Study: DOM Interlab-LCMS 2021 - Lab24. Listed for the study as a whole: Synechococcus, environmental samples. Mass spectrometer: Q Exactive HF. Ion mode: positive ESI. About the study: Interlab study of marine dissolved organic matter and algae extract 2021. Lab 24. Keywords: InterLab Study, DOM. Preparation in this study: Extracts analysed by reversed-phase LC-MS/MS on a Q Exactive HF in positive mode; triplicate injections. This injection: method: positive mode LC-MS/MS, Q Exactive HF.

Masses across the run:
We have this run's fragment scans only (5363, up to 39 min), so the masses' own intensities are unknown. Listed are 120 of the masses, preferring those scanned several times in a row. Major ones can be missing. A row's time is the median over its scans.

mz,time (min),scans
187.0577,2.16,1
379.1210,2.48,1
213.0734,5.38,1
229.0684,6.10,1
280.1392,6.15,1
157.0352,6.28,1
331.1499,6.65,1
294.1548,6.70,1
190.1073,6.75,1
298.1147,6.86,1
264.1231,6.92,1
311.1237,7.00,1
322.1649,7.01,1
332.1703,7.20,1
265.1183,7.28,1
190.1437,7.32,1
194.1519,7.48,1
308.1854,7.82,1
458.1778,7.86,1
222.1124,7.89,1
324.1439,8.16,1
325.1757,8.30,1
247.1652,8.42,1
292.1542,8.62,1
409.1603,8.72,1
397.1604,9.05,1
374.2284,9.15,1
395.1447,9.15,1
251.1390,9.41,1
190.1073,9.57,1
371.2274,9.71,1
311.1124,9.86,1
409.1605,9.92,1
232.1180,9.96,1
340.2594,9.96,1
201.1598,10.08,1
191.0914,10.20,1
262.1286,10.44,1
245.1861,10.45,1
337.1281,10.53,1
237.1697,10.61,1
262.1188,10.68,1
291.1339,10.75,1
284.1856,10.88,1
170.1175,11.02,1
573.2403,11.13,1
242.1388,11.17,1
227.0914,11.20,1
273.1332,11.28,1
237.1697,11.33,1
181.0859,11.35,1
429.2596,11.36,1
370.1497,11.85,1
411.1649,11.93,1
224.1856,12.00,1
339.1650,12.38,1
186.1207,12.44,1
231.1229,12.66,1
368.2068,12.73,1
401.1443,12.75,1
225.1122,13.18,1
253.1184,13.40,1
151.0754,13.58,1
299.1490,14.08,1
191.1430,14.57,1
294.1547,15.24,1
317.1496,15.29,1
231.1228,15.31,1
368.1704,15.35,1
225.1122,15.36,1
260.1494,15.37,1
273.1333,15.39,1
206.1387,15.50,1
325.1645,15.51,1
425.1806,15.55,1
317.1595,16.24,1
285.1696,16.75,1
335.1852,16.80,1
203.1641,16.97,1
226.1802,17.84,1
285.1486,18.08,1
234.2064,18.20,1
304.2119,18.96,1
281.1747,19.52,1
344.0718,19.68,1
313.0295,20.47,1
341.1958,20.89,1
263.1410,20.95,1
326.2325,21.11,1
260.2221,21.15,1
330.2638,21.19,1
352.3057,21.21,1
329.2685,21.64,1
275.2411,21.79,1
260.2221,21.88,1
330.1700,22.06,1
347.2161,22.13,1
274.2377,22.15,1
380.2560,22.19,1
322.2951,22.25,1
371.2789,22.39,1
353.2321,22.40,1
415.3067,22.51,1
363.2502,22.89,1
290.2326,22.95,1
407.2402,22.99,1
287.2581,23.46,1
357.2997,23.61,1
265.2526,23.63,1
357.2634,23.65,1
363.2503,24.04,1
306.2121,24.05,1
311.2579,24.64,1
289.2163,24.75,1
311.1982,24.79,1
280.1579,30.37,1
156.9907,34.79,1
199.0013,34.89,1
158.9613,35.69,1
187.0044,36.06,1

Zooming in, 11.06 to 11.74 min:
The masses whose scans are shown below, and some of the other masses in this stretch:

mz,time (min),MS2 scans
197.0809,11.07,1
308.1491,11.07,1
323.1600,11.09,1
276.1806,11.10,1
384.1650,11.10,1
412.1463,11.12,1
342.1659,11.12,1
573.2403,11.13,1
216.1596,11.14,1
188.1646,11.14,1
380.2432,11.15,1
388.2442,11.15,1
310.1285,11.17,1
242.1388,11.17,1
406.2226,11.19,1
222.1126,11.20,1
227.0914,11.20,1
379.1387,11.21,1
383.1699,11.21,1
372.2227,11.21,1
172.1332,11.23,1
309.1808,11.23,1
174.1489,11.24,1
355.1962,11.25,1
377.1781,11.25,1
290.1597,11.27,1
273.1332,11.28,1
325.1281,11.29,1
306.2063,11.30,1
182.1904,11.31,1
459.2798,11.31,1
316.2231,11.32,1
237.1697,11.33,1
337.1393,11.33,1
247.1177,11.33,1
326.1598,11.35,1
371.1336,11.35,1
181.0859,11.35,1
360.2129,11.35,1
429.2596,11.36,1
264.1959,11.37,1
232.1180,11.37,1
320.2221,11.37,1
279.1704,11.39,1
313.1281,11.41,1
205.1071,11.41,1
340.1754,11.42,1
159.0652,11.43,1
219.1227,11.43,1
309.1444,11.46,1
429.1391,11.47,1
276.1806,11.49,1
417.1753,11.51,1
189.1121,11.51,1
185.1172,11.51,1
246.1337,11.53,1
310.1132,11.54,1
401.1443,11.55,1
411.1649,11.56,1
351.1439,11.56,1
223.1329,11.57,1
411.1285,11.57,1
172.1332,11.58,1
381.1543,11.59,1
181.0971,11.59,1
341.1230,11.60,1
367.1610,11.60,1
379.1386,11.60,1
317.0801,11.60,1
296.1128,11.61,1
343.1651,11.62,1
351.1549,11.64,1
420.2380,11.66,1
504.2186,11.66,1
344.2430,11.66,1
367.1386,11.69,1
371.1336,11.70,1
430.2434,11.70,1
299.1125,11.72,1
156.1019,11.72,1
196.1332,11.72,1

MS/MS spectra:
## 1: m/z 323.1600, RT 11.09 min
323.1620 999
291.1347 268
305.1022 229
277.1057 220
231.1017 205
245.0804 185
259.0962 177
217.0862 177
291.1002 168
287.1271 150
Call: Best ion formula, uncertain: C16H23N2O5+.
Peak assignments:
323.1620 precursor
291.1347 C15H19N2O4+ (CH4O lost)
259.0962 C15H15O4+
245.0804 C14H13O4+
231.1017 C14H15O3+ (C2H8N2O2 lost)
217.0862 C13H13O3+

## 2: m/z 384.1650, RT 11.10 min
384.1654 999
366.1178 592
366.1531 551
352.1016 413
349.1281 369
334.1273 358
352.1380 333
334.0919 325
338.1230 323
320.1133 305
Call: Composition C18H26NO8+; not identified further.

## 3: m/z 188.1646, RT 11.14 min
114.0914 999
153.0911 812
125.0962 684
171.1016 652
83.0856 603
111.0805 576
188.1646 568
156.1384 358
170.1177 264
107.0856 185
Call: C10H22NO2+; most likely C10H21NO2 as [M+H]+. No structure assigned.
Peak assignments:
188.1646 precursor
156.1384 C9H18NO+ (CH4O lost)
125.0962 C8H13O+
114.0914 C6H12NO+ (C4H10O lost)
111.0805 C7H11O+
107.0856 C8H11+
83.0856 C6H11+

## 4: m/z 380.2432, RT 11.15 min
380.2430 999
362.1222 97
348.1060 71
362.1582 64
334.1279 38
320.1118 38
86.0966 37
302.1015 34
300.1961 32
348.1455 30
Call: Fragments with one fitting formula: 86.0966 C5H12N+. Often a marker: 86.0966 (leucine or isoleucine immonium); isomers are possible.

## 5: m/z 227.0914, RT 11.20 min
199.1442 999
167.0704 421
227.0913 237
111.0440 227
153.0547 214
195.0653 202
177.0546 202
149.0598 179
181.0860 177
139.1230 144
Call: C11H15O5+; most likely C11H14O5 as [M+H]+. No structure assigned.
Peak assignments:
227.0913 precursor
195.0653 C10H11O4+ (CH4O lost)
181.0860 C10H13O3+ (CH2O2 lost)
177.0546 C10H9O3+
167.0704 C9H11O3+ (C2H4O2 lost)
153.0547 C8H9O3+ (C3H6O2 lost)
149.0598 C9H9O2+ (C2H6O3 lost)
111.0440 C6H7O2+

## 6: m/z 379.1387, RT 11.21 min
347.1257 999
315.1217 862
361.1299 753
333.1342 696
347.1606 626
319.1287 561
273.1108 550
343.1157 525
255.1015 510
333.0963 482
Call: Neutral losses: CH2O2 to 333.1342, C2H6O to 333.0963, CH2O2 + H2O to 315.1217.

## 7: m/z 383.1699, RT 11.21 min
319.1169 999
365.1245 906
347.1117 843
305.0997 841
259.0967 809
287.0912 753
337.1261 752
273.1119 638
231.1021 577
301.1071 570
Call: C19H27O8+; most likely C19H26O8 as [M+H]+. No structure assigned.

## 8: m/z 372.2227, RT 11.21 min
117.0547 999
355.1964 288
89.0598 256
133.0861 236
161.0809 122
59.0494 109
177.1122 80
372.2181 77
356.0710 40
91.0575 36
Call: Likely COC(=O)COCCOCCOCCOCCOCCOCCO (C15H30O9, [M+NH4]+).
Peak assignments:
355.1964 C15H31O9+ (NH3 lost)
177.1122 C8H17O4+
161.0809 C7H13O4+
133.0861 C6H13O3+
117.0547 C5H9O3+
89.0598 C4H9O2+
59.0494 C3H7O+
Ranked candidates for C15H30O9 [M+NH4]+:
COC(=O)COCCOCCOCCOCCOCCOCCO (0.72)
O=C(O)CCOCCOCCOCCOCCOCCOCCO (0.05)
not listed (0.23)

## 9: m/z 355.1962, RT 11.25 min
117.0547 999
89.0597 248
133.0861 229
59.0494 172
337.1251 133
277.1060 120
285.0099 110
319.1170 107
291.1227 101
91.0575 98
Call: Elutes with scan 8, and together they fit one molecule, C15H30O9, as [M+NH4]+ there and [M+H]+ here. Tentatively COC(=O)COCCOCCOCCOCCOCCOCCO or a related isomer (C15H30O9, [M+H]+).
Peak assignments:
133.0861 C6H13O3+
117.0547 C5H9O3+
89.0597 C4H9O2+
59.0494 C3H7O+
Ranked candidates for C15H30O9 [M+H]+:
COC(=O)COCCOCCOCCOCCOCCOCCO (0.27)
not listed (0.73)

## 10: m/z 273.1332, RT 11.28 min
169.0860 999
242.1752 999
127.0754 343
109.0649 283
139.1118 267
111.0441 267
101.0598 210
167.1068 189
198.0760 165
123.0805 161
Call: C13H21O6+; most likely C13H20O6 as [M+H]+. No structure assigned.
Peak assignments:
169.0860 C9H13O3+
167.1068 C10H15O2+
139.1118 C9H15O+
127.0754 C7H11O2+
123.0805 C8H11O+
111.0441 C6H7O2+
109.0649 C7H9O+
101.0598 C5H9O2+

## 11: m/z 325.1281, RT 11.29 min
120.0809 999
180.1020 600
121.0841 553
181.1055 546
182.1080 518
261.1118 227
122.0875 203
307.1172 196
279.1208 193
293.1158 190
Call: Neutral losses: H2O to 307.1172, CH2O2 + H2O to 261.1118. Fragments with one fitting formula: 120.0809 C8H10N+. Often a marker: 120.0809 (phenylalanine immonium); isomers are possible.

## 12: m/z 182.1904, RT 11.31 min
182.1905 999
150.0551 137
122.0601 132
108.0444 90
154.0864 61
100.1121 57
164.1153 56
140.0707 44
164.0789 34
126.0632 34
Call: Best ion formula, uncertain: C12H24N+.

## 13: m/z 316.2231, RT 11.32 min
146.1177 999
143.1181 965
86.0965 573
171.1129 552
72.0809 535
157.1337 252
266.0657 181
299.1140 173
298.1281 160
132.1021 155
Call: Best ion formula, uncertain: C15H30N3O4+. This spectrum alone may not be enough to confirm it.
Peak assignments:
171.1129 C8H15N2O2+
157.1337 C8H17N2O+
146.1177 C7H16NO2+
143.1181 C7H15N2O+
132.1021 C6H14NO2+
86.0965 C5H12N+
72.0809 C4H10N+
Ranked candidates for C15H29N3O4 [M+H]+:
CC(C)C(N)C(=O)NC(C(=O)NC(C(=O)O)C(C)C)C(C)C (0.28)
not listed (0.72)

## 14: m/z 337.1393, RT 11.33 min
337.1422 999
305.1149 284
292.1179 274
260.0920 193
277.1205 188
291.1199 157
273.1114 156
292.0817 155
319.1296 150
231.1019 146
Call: Neutral losses: H2O to 319.1296, CH3NO to 292.1179, C2H7N to 292.0817.

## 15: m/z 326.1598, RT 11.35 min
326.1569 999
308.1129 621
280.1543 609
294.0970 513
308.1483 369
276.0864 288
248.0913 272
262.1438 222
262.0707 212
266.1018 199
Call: Neutral losses: H2O to 308.1483, CH2O2 to 280.1543, CH2O2 + H2O to 262.1438.

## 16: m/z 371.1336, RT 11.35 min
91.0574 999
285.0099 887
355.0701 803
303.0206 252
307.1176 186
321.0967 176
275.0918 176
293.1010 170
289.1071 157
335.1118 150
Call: Likely siloxane background ion.

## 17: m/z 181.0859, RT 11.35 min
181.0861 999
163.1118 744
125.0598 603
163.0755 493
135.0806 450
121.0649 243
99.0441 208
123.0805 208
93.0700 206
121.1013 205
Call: C10H13O3+; most likely C10H12O3 as [M+H]+. No structure assigned.
Peak assignments:
181.0861 precursor
163.0755 C10H11O2+ (H2O lost)
135.0806 C9H11O+ (CH2O2 lost)
125.0598 C7H9O2+ (C3H4O lost)
123.0805 C8H11O+ (C2H2O2 lost)
121.0649 C8H9O+ (C2H4O2 lost)
99.0441 C5H7O2+ (C5H6O lost)
93.0700 C7H9+ (C3H4O3 lost)
Ranked candidates for C10H12O3 [M+H]+:
COc1ccc(CCC(=O)O)cc1 (0.15)
not listed (0.85)

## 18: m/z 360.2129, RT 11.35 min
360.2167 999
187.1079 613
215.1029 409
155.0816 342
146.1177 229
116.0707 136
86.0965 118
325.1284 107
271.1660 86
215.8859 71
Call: Fragments with one fitting formula: 155.0816 C7H11N2O2+, 146.1177 C7H16NO2+, 116.0707 C5H10NO2+, 86.0965 C5H12N+. Often a marker: 86.0965 (leucine or isoleucine immonium); isomers are possible. Candidate ion formulas, none certain: C16H30N3O6+ 0.40.

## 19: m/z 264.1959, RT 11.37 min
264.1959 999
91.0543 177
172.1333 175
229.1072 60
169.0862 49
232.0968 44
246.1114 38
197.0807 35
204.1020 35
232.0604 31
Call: C16H26NO2+; most likely C16H26NO2 as [M]+. No structure assigned.

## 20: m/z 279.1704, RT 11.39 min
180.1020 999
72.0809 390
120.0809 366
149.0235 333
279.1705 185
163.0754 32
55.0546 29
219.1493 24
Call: Tentatively COC(=O)C(Cc1ccccc1)NC(=O)C(N)C(C)C or a related isomer (C15H22N2O3, [M+H]+).
Peak assignments:
279.1705 precursor
180.1020 C10H14NO2+ (C5H9NO lost)
149.0235 C8H5O3+
120.0809 C8H10N+
72.0809 C4H10N+

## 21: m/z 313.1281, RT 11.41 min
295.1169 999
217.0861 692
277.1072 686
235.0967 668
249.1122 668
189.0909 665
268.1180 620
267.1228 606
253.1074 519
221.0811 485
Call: Neutral losses: H2O to 295.1169, 2 H2O to 277.1072, CH2O2 to 267.1228, CH2O2 + H2O to 249.1122. Candidate ion formulas, none certain: C15H21O7+ 0.97. The first would be C15H20O7 as [M+H]+. Assuming C15H21O7+: fragments: 295.1169 C15H19O6+, 277.1072 C15H17O5+, 267.1228 C14H19O5+, 253.1074 C13H17O5+, 249.1122 C14H17O4+, 235.0967 C13H15O4+, 221.0811 C12H13O4+, 217.0861 C13H13O3+, 189.0909 C12H13O2+.

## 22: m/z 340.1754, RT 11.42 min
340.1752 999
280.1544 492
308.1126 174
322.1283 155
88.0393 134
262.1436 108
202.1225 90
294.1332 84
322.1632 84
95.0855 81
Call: C17H26NO6+; most likely C17H25NO6 as [M+H]+. No structure assigned.
Peak assignments:
340.1752 precursor
294.1332 C15H20NO5+ (C2H6O lost)
280.1544 C15H22NO4+ (C2H4O2 lost)
262.1436 C15H20NO3+ (C2H6O3 lost)
202.1225 C13H16NO+
95.0855 C7H11+
88.0393 C3H6NO2+

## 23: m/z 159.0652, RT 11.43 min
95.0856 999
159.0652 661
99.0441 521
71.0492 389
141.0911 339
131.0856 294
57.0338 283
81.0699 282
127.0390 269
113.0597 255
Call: Composition C7H11O4+; not identified further.
Peak assignments:
159.0652 precursor
127.0390 C6H7O3+ (CH4O lost)
113.0597 C6H9O2+ (CH2O2 lost)
99.0441 C5H7O2+ (C2H4O2 lost)
81.0699 C6H9+ (CH2O4 lost)
71.0492 C4H7O+ (C3H4O3 lost)
57.0338 C3H5O+

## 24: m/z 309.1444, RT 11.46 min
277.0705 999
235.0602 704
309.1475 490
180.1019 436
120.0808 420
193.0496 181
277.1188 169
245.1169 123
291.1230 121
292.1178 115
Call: C15H21N2O5+; most likely C15H20N2O5 as [M+H]+. No structure assigned.
Peak assignments:
309.1475 precursor
292.1178 C15H18NO5+ (NH3 lost)
277.1188 C14H17N2O4+ (CH4O lost)
235.0602 C12H11O5+ (C3H10N2 lost)
193.0496 C10H9O4+
180.1019 C10H14NO2+
120.0808 C8H10N+

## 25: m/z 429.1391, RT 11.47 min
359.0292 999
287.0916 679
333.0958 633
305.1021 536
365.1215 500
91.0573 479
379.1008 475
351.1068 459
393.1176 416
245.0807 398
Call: C19H25O11+; most likely C19H24O11 as [M+H]+. No structure assigned.
Peak assignments:
393.1176 C19H21O9+ (2 H2O lost)
351.1068 C17H19O8+ (C2H6O3 lost)
305.1021 C16H17O6+
287.0916 C16H15O5+
245.0807 C14H13O4+

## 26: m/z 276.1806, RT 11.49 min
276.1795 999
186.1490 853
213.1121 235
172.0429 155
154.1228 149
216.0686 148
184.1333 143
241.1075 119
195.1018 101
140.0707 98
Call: Best ion formula, uncertain: C13H26NO5+.
Peak assignments:
276.1795 precursor
213.1121 C11H17O4+
195.1018 C11H15O3+
186.1490 C10H20NO2+ (C3H6O3 lost)
184.1333 C10H18NO2+ (C3H8O3 lost)
154.1228 C9H16NO+
140.0707 C7H10NO2+

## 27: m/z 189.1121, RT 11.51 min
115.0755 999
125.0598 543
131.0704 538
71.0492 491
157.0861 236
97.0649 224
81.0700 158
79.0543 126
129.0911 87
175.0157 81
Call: C9H17O4+; most likely C9H16O4 as [M+H]+. No structure assigned.
Peak assignments:
157.0861 C8H13O3+ (CH4O lost)
131.0704 C6H11O3+ (C3H6O lost)
129.0911 C7H13O2+ (C2H4O2 lost)
125.0598 C7H9O2+
115.0755 C6H11O2+ (C3H6O2 lost)
97.0649 C6H9O+ (C3H8O3 lost)
81.0700 C6H9+
79.0543 C6H7+
71.0492 C4H7O+

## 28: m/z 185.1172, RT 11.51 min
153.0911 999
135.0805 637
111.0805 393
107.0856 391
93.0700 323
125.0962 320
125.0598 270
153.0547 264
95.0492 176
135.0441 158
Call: Tentatively the lipid FA 9:2;O methyl ester (C10H16O3, [M+H]+).
Peak assignments:
153.0911 C9H13O2+ (CH4O lost)
135.0805 C9H11O+
125.0962 C8H13O+ (C2H4O2 lost)
125.0598 C7H9O2+ (C3H8O lost)
111.0805 C7H11O+ (C3H6O2 lost)
107.0856 C8H11+ (C2H6O3 lost)
95.0492 C6H7O+ (C4H10O2 lost)
93.0700 C7H9+ (C3H8O3 lost)

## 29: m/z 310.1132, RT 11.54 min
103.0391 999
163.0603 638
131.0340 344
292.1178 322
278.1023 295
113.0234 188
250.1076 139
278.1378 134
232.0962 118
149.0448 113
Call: C11H20NO9+; most likely C11H16O9 as [M+NH4]+. No structure assigned.
Peak assignments:
163.0603 C6H11O5+
149.0448 C5H9O5+
131.0340 C5H7O4+
113.0234 C5H5O3+
103.0391 C4H7O3+

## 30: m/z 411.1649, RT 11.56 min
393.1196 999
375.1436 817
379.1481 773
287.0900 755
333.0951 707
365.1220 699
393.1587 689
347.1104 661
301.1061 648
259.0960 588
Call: C20H27O9+; most likely C20H26O9 as [M+H]+. No structure assigned.

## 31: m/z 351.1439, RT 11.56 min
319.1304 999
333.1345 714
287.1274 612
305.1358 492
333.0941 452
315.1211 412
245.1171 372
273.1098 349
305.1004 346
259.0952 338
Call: C18H23O7+; most likely C18H22O7 as [M+H]+. No structure assigned.
Peak assignments:
333.1345 C18H21O6+ (H2O lost)
287.1274 C17H19O4+ (CH2O2 + H2O lost)
245.1171 C15H17O3+

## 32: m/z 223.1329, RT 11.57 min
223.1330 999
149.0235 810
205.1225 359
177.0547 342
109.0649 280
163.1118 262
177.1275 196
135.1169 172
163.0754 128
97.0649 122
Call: C13H19O3+; most likely C13H18O3 as [M+H]+. No structure assigned.
Peak assignments:
223.1330 precursor
205.1225 C13H17O2+ (H2O lost)
177.1275 C12H17O+ (CH2O2 lost)
163.1118 C11H15O+ (C2H4O2 lost)
163.0754 C10H11O2+ (C3H8O lost)
135.1169 C10H15+ (C3H4O3 lost)
109.0649 C7H9O+
97.0649 C6H9O+

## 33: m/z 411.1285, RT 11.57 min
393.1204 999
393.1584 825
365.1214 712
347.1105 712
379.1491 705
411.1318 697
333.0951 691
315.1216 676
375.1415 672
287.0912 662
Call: Best ion formula, uncertain: C19H23O10+.
Peak assignments:
411.1318 precursor
287.0912 C16H15O5+

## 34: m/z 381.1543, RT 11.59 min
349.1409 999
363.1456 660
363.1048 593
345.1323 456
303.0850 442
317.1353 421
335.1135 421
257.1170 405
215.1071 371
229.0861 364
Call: C19H25O8+; most likely C19H24O8 as [M+H]+. No structure assigned.
Peak assignments:
335.1135 C17H19O7+ (C2H6O lost)
257.1170 C16H17O3+
229.0861 C14H13O3+
215.1071 C14H15O2+

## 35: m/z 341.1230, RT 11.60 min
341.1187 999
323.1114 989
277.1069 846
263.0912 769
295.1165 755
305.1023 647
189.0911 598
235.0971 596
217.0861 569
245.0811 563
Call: Neutral losses: 2 H2O to 305.1023, CH2O2 + H2O to 277.1069.

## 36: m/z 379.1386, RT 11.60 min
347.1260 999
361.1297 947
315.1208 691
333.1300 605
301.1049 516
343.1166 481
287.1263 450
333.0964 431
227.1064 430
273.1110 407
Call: C19H23O8+; most likely C19H22O8 as [M+H]+. No structure assigned.

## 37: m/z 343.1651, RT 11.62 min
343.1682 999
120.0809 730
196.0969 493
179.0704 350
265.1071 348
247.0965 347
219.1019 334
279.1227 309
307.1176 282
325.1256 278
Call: Likely calcium adduct ion: CaC13H30NO5Na+.

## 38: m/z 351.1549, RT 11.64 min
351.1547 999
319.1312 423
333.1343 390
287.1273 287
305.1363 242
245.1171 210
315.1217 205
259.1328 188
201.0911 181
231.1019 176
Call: Best ion formula, uncertain: C17H23N2O6+. This spectrum alone may not be enough to confirm it.
Peak assignments:
351.1547 precursor
259.1328 C16H19O3+ (CH4N2O3 lost)
245.1171 C15H17O3+
231.1019 C14H15O3+
201.0911 C13H13O2+

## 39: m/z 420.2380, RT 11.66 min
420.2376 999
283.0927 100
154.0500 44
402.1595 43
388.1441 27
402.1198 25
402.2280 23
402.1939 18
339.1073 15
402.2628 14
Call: Best ion formula, uncertain: C23H34NO6+.

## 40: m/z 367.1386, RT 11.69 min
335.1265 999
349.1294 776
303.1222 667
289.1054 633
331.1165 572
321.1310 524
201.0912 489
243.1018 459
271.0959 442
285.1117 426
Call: C18H23O8+; most likely C18H22O8 as [M+H]+. No structure assigned.
Peak assignments:
349.1294 C18H21O7+ (H2O lost)
303.1222 C17H19O5+ (CH2O2 + H2O lost)
285.1117 C17H17O4+
271.0959 C16H15O4+
243.1018 C15H15O3+
201.0912 C13H13O2+

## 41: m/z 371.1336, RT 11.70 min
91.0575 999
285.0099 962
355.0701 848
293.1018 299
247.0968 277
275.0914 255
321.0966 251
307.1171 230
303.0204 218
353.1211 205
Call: C17H23O9+; most likely C17H22O9 as [M+H]+. No structure assigned.
Peak assignments:
321.0966 C16H17O7+
307.1171 C16H19O6+ (CH2O2 + H2O lost)
293.1018 C15H17O6+ (C2H6O3 lost)
275.0914 C15H15O5+
247.0968 C14H15O4+
Ranked candidates for C17H22O9 [M+H]+:
CC(=O)OC1CC(C)C23CC(OC(=O)C2O)C2(O)C(=O)OCC2(C)C13O (0.14)
not listed (0.86)

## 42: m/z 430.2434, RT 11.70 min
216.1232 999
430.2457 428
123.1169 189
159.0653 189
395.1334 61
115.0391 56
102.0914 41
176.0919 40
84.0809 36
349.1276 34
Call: Tentatively COC(=O)CCC(=O)OCCN1C(C)(C)CC(OC(=O)CCC(=O)OC)CC1(C)C or a related isomer (C21H35NO8, [M+H]+). Likely class: Carboxylic acids and derivatives.
Peak assignments:
430.2457 precursor
216.1232 C10H18NO4+
176.0919 C7H14NO4+
159.0653 C7H11O4+
123.1169 C9H15+
115.0391 C5H7O3+
102.0914 C5H12NO+
Ranked candidates for C21H35NO8 [M+H]+:
COC(=O)CCC(=O)OCCN1C(C)(C)CC(OC(=O)CCC(=O)OC)CC1(C)C (0.27)
CC1(C)CC(OC(=O)CCCC(=O)O)CC(C)(C)N1CCOC(=O)CCCC(=O)O (in silico) (0.03)
not listed (0.70)

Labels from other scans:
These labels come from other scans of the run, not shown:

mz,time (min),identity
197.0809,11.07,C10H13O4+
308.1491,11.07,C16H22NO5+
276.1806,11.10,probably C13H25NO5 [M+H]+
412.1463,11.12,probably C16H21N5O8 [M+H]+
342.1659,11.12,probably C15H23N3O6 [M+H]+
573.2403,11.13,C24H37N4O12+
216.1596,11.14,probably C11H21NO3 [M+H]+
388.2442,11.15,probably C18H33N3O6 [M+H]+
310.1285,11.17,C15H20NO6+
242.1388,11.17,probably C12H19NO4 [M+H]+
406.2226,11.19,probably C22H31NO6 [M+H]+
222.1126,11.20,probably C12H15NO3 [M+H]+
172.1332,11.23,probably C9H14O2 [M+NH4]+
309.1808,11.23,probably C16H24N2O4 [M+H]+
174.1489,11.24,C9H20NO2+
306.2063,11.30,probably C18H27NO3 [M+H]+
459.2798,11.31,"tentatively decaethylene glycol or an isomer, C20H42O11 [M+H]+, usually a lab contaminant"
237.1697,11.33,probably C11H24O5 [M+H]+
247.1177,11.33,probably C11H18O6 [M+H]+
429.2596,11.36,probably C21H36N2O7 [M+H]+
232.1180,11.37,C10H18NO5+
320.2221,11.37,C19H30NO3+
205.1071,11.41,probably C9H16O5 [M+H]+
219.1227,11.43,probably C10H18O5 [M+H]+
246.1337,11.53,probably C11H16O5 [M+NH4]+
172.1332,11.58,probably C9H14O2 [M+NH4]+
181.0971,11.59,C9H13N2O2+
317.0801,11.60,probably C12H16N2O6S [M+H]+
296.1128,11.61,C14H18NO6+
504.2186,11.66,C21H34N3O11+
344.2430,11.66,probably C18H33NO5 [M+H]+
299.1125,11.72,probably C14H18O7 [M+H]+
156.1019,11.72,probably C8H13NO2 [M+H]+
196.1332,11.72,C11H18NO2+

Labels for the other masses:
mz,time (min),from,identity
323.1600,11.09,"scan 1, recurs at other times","tentatively C16H23N2O5+ (perhaps background, or a peak's tail)"
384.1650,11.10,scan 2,probably C18H26NO8+
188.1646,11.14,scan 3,probably C10H21NO2 [M+H]+
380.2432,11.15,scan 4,unknown
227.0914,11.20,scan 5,probably C11H14O5 [M+H]+
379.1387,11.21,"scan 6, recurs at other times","unknown (perhaps background, or a peak's tail)"
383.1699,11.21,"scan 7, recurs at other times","probably C19H26O8 [M+H]+ (perhaps background, or a peak's tail)"
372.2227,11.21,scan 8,"likely COC(=O)COCCOCCOCCOCCOCCOCCO, C15H30O9 [M+NH4]+, usually a lab contaminant"
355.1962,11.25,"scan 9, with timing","probably [M+H]+ of the molecule that gives 372.2227 (likely COC(=O)COCCOCCOCCOCCOCCOCCO), usually a lab contaminant"
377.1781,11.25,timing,"probably [M+Na]+ of the molecule that gives 372.2227 (likely COC(=O)COCCOCCOCCOCCOCCOCCO), usually a lab contaminant"
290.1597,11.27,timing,probably [M+NH4]+ of the molecule that gives 273.1332 (C13H20O6)
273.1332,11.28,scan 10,probably C13H20O6 [M+H]+
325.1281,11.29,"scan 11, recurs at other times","unknown (perhaps background, or a peak's tail)"
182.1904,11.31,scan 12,tentatively C12H24N+
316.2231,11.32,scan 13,tentatively C15H30N3O4+
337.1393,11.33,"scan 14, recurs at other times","unknown (perhaps background, or a peak's tail)"
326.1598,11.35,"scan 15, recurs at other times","unknown (perhaps background, or a peak's tail)"
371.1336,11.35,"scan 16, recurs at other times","probably a siloxane background ion (perhaps background, or a peak's tail)"
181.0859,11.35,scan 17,probably C10H12O3 [M+H]+
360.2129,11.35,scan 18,unknown
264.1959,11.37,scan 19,probably C16H26NO2 [M]+
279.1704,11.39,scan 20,"tentatively COC(=O)C(Cc1ccccc1)NC(=O)C(N)C(C)C or an isomer, C15H22N2O3 [M+H]+"
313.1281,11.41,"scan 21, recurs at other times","unknown (perhaps background, or a peak's tail)"
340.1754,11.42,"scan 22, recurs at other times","probably C17H25NO6 [M+H]+ (perhaps background, or a peak's tail)"
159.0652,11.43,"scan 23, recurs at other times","C7H11O4+ (perhaps background, or a peak's tail)"
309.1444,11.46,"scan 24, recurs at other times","probably C15H20N2O5 [M+H]+ (perhaps background, or a peak's tail)"
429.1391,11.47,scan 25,probably C19H24O11 [M+H]+
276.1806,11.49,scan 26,tentatively C13H26NO5+
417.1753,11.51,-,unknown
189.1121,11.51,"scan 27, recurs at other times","probably C9H16O4 [M+H]+ (perhaps background, or a peak's tail)"
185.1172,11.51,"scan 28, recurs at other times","tentatively FA 9:2;O methyl ester, C10H16O3 [M+H]+ (perhaps background, or a peak's tail)"
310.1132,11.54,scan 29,probably C11H16O9 [M+NH4]+
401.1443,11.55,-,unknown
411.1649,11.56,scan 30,probably C20H26O9 [M+H]+
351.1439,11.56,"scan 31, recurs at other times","probably C18H22O7 [M+H]+ (perhaps background, or a peak's tail)"
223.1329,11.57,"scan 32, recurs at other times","probably C13H18O3 [M+H]+ (perhaps background, or a peak's tail)"
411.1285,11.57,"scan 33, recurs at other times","tentatively C19H23O10+ (perhaps background, or a peak's tail)"
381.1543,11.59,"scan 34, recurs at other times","probably C19H24O8 [M+H]+ (perhaps background, or a peak's tail)"
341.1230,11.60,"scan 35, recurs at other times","unknown (perhaps background, or a peak's tail)"
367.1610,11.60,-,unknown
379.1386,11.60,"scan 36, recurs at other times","probably C19H22O8 [M+H]+ (perhaps background, or a peak's tail)"
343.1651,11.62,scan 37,probably a calcium adduct ion
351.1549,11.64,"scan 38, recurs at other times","tentatively C17H23N2O6+ (perhaps background, or a peak's tail)"
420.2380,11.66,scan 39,tentatively C23H34NO6+
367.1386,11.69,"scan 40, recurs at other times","probably C18H22O8 [M+H]+ (perhaps background, or a peak's tail)"
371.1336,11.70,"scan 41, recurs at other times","probably C17H22O9 [M+H]+ (perhaps background, or a peak's tail)"
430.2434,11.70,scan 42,"tentatively COC(=O)CCC(=O)OCCN1C(C)(C)CC(OC(=O)CCC(=O)OC)CC1(C)C or an isomer, C21H35NO8 [M+H]+, usually a lab contaminant"

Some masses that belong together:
- At 11.21 min, 3 masses probably come from one molecule, likely COC(=O)COCCOCCOCCOCCOCCOCCO (C15H30O9), usually a lab contaminant: 372.2227 [M+NH4]+, 355.1962 [M+H]+ and 377.1781 [M+Na]+.
- At 11.28 min, 2 masses probably come from one molecule, C13H20O6: 273.1332 [M+H]+ and 290.1597 [M+NH4]+.